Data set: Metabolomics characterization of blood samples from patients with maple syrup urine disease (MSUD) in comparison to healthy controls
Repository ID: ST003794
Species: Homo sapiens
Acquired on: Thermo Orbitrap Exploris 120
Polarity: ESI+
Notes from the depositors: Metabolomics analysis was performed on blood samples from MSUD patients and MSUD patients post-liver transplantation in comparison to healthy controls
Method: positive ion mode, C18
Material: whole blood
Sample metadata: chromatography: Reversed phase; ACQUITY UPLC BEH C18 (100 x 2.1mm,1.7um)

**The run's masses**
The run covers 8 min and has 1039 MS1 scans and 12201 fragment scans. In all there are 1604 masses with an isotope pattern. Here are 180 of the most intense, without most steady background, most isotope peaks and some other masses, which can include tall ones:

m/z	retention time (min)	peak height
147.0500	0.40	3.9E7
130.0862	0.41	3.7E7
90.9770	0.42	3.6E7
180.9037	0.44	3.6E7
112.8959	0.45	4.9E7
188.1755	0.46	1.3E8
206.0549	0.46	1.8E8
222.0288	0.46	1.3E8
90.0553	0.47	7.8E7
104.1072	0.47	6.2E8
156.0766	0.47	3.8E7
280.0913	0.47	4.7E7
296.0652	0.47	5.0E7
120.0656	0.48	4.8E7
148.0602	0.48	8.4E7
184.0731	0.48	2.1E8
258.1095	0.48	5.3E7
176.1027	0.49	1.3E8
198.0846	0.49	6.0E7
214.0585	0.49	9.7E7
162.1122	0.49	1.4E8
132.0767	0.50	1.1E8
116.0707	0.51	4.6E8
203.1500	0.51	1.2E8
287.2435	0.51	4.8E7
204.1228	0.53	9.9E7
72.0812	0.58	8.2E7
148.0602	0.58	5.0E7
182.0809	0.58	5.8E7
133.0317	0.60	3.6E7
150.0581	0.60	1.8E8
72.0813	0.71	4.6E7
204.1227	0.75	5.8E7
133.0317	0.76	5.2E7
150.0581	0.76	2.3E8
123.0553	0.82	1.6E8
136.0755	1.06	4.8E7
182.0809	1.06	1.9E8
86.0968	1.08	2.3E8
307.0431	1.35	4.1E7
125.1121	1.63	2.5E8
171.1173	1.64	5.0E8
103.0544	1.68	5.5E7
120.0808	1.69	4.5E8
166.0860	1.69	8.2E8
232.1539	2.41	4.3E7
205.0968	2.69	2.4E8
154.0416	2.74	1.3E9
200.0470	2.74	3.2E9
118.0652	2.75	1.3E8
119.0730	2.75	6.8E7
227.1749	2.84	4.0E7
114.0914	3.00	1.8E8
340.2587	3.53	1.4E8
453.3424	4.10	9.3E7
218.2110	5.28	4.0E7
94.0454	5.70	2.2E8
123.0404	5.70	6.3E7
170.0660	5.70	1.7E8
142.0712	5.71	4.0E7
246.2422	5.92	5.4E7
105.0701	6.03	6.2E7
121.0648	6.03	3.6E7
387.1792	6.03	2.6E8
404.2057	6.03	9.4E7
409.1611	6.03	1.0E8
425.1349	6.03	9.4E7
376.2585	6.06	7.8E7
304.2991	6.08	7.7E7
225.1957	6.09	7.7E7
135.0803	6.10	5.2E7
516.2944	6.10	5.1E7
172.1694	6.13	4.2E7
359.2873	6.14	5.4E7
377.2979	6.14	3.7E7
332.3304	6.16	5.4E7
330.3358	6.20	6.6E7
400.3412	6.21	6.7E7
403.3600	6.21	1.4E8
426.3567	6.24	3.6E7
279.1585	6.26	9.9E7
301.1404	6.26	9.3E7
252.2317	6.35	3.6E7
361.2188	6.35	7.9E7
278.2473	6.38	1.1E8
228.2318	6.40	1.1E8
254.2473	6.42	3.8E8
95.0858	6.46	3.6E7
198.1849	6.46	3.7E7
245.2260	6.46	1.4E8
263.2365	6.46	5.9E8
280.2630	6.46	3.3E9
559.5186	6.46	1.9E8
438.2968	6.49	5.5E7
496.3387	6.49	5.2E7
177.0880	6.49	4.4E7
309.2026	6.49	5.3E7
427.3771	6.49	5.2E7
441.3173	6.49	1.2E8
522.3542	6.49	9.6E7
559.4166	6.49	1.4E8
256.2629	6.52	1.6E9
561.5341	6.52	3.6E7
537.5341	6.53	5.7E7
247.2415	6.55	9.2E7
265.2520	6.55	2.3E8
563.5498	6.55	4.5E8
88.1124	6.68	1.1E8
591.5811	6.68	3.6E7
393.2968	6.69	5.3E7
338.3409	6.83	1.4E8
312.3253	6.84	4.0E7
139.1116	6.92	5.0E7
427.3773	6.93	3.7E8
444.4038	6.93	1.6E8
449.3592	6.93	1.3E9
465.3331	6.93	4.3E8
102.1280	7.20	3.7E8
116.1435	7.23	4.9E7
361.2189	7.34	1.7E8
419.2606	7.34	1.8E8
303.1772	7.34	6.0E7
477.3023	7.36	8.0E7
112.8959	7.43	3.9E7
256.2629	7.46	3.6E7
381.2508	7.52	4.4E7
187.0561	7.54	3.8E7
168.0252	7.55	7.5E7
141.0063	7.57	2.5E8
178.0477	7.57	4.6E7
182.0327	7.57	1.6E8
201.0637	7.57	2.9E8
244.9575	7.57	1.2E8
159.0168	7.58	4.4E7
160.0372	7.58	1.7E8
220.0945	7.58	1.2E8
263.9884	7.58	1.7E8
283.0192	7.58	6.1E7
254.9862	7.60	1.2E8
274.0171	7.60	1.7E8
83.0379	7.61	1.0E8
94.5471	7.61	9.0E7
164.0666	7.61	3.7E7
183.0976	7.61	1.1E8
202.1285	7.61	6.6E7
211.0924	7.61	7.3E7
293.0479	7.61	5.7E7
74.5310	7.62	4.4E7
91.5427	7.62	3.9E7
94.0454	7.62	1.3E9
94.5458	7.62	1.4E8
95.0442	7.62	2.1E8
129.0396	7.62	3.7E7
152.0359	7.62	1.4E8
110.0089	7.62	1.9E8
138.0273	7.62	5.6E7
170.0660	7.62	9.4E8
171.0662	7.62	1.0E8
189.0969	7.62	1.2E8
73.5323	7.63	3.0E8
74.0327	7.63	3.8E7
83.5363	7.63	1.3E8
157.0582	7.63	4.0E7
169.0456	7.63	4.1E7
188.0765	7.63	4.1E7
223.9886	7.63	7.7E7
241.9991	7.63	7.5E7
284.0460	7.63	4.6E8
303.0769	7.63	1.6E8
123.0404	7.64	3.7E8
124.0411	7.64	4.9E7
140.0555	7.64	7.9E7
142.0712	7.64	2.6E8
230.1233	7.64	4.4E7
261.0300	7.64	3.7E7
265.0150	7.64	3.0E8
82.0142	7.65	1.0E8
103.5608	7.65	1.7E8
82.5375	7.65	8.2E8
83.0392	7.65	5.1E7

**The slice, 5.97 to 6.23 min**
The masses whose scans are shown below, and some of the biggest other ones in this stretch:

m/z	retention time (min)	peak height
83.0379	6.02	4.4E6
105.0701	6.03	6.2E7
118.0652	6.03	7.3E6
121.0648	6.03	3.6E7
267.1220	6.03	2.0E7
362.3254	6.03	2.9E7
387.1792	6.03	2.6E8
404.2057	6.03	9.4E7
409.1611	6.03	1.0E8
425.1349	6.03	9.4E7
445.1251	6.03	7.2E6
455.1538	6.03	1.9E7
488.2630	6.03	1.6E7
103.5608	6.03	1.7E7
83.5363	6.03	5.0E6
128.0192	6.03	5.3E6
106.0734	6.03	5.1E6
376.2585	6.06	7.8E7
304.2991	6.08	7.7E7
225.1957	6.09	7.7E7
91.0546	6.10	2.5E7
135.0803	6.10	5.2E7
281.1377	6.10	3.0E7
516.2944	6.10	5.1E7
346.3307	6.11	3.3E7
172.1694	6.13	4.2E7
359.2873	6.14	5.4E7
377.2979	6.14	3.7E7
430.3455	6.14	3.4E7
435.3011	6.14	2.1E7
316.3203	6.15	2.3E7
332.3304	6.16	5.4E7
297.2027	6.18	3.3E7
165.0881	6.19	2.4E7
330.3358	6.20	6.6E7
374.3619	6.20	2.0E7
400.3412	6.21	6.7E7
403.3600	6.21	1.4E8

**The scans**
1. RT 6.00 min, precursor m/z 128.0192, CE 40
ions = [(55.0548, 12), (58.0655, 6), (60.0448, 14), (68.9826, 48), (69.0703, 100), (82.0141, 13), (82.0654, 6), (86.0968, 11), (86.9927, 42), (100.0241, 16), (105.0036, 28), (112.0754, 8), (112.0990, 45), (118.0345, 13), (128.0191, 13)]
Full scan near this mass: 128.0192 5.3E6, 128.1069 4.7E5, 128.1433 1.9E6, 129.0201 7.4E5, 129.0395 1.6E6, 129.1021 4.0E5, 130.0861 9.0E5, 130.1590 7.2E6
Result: Reads as magnesium adduct ion (MgC3H6NO3+).

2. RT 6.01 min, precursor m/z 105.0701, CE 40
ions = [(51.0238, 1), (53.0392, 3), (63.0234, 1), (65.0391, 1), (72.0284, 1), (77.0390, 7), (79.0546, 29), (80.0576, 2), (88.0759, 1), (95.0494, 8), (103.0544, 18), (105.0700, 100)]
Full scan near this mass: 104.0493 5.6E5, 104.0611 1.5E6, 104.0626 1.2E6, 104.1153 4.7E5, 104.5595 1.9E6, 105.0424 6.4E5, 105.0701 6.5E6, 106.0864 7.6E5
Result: Ion formula C8H9+; adduct and structure open.
Peak assignments:
  53.0392 = C4H5+ (C4H4 lost)
  77.0390 = C6H5+ (C2H4 lost)
  79.0546 = C6H7+ (C2H2 lost)
  105.0700 = C8H9+ precursor

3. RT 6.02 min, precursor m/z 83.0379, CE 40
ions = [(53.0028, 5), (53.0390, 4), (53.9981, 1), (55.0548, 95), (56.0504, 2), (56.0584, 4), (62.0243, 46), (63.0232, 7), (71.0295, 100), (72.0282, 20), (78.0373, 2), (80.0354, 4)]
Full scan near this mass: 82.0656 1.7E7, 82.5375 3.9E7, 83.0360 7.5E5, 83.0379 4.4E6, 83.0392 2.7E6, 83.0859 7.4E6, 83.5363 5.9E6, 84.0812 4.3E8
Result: No confident formula. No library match. The spectrum may be mixed.

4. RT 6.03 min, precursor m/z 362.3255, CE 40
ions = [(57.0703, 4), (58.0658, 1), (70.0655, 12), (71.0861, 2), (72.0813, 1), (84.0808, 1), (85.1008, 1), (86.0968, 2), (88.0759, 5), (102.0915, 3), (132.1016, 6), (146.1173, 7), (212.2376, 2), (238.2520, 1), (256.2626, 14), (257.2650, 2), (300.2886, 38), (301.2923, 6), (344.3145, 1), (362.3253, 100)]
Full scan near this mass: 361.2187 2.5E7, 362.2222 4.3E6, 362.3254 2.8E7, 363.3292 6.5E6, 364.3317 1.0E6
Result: Ion formula C20H44NO4+; adduct and structure open.

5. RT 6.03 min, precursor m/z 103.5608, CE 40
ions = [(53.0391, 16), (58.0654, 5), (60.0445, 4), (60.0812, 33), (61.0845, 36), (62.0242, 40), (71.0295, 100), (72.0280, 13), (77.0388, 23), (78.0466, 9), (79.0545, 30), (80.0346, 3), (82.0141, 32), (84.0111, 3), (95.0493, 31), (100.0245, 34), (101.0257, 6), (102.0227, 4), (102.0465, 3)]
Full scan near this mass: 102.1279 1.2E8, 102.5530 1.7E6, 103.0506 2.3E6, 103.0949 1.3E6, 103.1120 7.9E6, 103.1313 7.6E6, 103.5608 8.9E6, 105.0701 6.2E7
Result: No confident formula. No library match. The spectrum may be mixed.

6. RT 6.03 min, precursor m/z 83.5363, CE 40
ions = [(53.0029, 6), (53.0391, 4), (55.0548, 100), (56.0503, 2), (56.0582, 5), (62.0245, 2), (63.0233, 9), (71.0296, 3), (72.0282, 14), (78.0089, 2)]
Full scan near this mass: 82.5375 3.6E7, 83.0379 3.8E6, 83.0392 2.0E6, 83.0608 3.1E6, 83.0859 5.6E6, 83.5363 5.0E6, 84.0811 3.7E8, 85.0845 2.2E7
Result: No confident formula. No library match. The spectrum may be mixed.

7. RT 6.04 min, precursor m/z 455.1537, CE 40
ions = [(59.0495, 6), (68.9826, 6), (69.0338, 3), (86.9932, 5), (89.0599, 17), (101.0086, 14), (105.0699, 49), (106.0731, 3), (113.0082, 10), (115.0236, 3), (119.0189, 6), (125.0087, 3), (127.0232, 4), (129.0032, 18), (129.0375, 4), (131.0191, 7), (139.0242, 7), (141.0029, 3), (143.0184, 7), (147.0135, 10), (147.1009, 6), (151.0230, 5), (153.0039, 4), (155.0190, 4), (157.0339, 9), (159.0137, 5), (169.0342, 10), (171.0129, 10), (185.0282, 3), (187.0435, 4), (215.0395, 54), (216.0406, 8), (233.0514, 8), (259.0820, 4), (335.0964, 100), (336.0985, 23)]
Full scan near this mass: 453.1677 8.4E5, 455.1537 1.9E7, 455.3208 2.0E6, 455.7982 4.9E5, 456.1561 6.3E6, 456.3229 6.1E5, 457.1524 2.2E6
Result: By mass alone: 105.0699 C8H9+, 89.0599 C4H9O2+, 59.0495 C3H7O+. Possible markers: 89.0599 (polyethylene glycol unit). No confident formula. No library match.

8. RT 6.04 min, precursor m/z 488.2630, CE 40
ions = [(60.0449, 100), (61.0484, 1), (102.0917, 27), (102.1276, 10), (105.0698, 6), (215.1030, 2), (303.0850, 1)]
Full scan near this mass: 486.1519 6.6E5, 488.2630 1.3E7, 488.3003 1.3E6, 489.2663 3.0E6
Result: Ranked ion formulas (unconfirmed): C27H38NO7+, score 0.87. Assuming C27H38NO7+: assigned ions: 105.0698 C8H9+, 102.1276 C6H16N+, 102.0917 C5H12NO+, 60.0449 C2H6NO+. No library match.

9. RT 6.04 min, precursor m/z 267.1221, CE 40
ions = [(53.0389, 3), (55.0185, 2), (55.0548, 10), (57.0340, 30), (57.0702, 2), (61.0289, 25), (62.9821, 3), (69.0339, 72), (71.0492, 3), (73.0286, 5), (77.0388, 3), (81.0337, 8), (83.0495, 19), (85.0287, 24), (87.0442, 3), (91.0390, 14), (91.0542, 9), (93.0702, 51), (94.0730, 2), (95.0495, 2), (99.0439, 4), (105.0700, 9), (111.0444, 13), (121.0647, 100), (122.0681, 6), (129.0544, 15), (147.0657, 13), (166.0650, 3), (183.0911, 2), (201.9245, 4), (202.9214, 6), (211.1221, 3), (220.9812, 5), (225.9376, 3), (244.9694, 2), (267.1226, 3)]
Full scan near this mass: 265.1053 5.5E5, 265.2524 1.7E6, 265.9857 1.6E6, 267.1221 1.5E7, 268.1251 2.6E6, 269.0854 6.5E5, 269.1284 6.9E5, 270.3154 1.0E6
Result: Ion formula C14H19O5+; adduct and structure open.
Chance of each structure for C14H20O6 [M+H-H2O]+:
  Cc1ccc(C2OC(CO)C(O)C(C(O)CO)O2)cc1, p=0.06
  Cc1ccc(C2OCC(O)C(C(O)C(O)CO)O2)cc1, p=0.06
  something else, p=0.88
Peak assignments:
  55.0548 = C4H7+
  57.0340 = C3H5O+
  61.0289 = C2H5O2+
  69.0339 = C4H5O+
  73.0286 = C3H5O2+
  81.0337 = C5H5O+
  83.0495 = C5H7O+
  85.0287 = C4H5O2+
  91.0390 = C3H7O3+
  91.0542 = C7H7+
  93.0702 = C7H9+
  99.0439 = C5H7O2+
  105.0700 = C8H9+
  111.0444 = C6H7O2+
  121.0647 = C8H9O+
  129.0544 = C6H9O3+
  147.0657 = C6H11O4+
  267.1226 = C14H19O5+ precursor

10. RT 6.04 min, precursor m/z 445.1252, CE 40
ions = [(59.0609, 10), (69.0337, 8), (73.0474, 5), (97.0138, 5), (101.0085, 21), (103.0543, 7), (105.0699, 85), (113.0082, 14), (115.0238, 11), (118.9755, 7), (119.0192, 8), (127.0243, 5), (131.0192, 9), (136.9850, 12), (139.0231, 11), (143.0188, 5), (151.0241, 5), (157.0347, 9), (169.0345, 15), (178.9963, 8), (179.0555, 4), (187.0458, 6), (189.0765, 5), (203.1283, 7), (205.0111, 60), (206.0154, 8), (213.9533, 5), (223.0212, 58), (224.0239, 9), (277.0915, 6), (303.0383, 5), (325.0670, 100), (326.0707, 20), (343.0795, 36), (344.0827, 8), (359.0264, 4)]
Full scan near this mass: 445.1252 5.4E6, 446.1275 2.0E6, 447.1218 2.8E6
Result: By mass alone: 105.0699 C8H9+, 103.0543 C8H7+, 69.0337 C4H5O+, 59.0609 C2H7N2+. No confident formula. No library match.

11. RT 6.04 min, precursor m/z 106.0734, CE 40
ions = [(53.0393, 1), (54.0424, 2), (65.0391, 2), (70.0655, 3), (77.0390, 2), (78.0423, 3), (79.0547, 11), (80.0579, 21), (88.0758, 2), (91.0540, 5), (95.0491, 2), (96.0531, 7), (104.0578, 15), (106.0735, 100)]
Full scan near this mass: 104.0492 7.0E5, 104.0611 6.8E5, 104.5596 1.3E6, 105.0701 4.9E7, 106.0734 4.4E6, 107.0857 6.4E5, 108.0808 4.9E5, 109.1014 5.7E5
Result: Losses from the precursor: C2H4 to 78.0423. No confident formula. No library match.

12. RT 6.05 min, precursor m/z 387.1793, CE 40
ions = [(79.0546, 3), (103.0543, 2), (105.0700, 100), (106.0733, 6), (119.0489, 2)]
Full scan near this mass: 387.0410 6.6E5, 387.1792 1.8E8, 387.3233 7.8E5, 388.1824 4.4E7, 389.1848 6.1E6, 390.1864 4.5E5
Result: [M+H]+ of C22H26O6; best candidate, uncertain: Cc1ccc(C2OC3COC(c4ccc(C)cc4)OC3C(C(O)CO)O2)cc1.
Chance of each structure for C22H26O6 [M+H]+:
  Cc1ccc(C2OC3COC(c4ccc(C)cc4)OC3C(C(O)CO)O2)cc1, p=0.59
  something else, p=0.41
Peak assignments:
  105.0700 = C8H9+

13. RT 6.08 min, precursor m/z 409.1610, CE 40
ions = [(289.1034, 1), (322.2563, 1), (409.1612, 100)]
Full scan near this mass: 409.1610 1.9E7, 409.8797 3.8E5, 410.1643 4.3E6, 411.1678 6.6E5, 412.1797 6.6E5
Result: Appears at about the same time as scan 12, and together they fit one molecule, C22H26O6, as [M+H]+ there and [M+Na]+ here. That would make the ion C22H26NaO6+.

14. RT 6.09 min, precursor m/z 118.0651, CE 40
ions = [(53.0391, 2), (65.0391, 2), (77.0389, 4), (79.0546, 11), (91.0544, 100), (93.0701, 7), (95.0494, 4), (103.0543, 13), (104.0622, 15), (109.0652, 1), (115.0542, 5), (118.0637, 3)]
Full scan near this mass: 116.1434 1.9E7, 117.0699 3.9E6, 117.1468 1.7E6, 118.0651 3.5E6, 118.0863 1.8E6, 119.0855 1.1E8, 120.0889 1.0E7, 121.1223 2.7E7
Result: Ion formula C8H8N+; adduct and structure open.
Peak assignments:
  77.0389 = C6H5+ (C2H3N lost)
  79.0546 = C6H7+ (C2HN lost)
  91.0544 = C7H7+ (HCN lost)

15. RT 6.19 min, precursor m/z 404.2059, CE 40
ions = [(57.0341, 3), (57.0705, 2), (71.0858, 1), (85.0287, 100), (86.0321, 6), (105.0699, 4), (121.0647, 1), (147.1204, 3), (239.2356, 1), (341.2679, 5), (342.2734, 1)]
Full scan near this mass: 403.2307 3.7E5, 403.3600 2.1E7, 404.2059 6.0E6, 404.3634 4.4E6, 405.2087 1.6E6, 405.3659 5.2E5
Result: Appears at about the same time as scan 12, and the two masses fit one molecule, C22H26O6, as [M+H]+ there and [M+NH4]+ here. So this ion is probably C22H30NO6+.
Peak assignments:
  85.0287 = C4H5O2+

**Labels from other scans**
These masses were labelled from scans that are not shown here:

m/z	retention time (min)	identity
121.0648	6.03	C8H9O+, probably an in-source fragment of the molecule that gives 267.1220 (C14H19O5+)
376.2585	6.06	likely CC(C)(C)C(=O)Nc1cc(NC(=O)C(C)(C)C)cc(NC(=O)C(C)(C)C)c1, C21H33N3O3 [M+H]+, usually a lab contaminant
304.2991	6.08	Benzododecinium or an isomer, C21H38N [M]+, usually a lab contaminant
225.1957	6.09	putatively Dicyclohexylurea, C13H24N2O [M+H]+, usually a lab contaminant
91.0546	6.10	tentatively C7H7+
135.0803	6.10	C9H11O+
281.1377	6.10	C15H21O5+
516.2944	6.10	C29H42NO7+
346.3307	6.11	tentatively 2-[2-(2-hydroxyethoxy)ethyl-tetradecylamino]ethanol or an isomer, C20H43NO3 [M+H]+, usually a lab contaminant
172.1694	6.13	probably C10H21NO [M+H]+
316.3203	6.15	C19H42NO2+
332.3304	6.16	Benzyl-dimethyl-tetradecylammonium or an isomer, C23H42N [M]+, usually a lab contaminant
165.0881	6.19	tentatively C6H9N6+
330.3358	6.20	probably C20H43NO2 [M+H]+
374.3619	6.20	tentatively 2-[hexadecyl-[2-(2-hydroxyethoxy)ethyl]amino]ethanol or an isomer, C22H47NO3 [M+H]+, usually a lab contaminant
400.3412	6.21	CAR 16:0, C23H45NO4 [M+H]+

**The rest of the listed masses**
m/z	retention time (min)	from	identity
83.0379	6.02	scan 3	no label
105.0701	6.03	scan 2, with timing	C8H9+, probably an in-source fragment of the molecule that gives 387.1792 (C22H26O6)
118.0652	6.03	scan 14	C8H8N+
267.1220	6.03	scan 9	C14H19O5+
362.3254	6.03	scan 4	probably C20H44NO4+
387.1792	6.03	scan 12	tentatively Cc1ccc(C2OC3COC(c4ccc(C)cc4)OC3C(C(O)CO)O2)cc1, C22H26O6 [M+H]+
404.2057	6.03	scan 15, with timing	probably [M+NH4]+ of the molecule that gives 387.1792 (C22H26O6)
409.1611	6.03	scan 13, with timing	probably [M+Na]+ of the molecule that gives 387.1792 (C22H26O6)
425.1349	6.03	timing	probably [M+K]+ of the molecule that gives 387.1792 (C22H26O6)
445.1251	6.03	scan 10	no label
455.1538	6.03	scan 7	no label
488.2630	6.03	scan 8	no label
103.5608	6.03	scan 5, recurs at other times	no label (perhaps background, or a peak's tail)
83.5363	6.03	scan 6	no label
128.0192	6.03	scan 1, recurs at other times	probably a magnesium adduct ion (perhaps background, or a peak's tail)
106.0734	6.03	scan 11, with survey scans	probably an isotope peak of 105.0701
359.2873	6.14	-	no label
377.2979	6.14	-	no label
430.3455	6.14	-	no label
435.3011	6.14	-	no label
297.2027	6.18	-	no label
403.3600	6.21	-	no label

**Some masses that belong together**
- At 6.03 min, 5 masses probably come from one molecule, tentatively Cc1ccc(C2OC3COC(c4ccc(C)cc4)OC3C(C(O)CO)O2)cc1 (C22H26O6): 387.1792 [M+H]+, 409.1611 [M+Na]+, 404.2057 [M+NH4]+, 425.1349 [M+K]+ and 105.0701 fragment.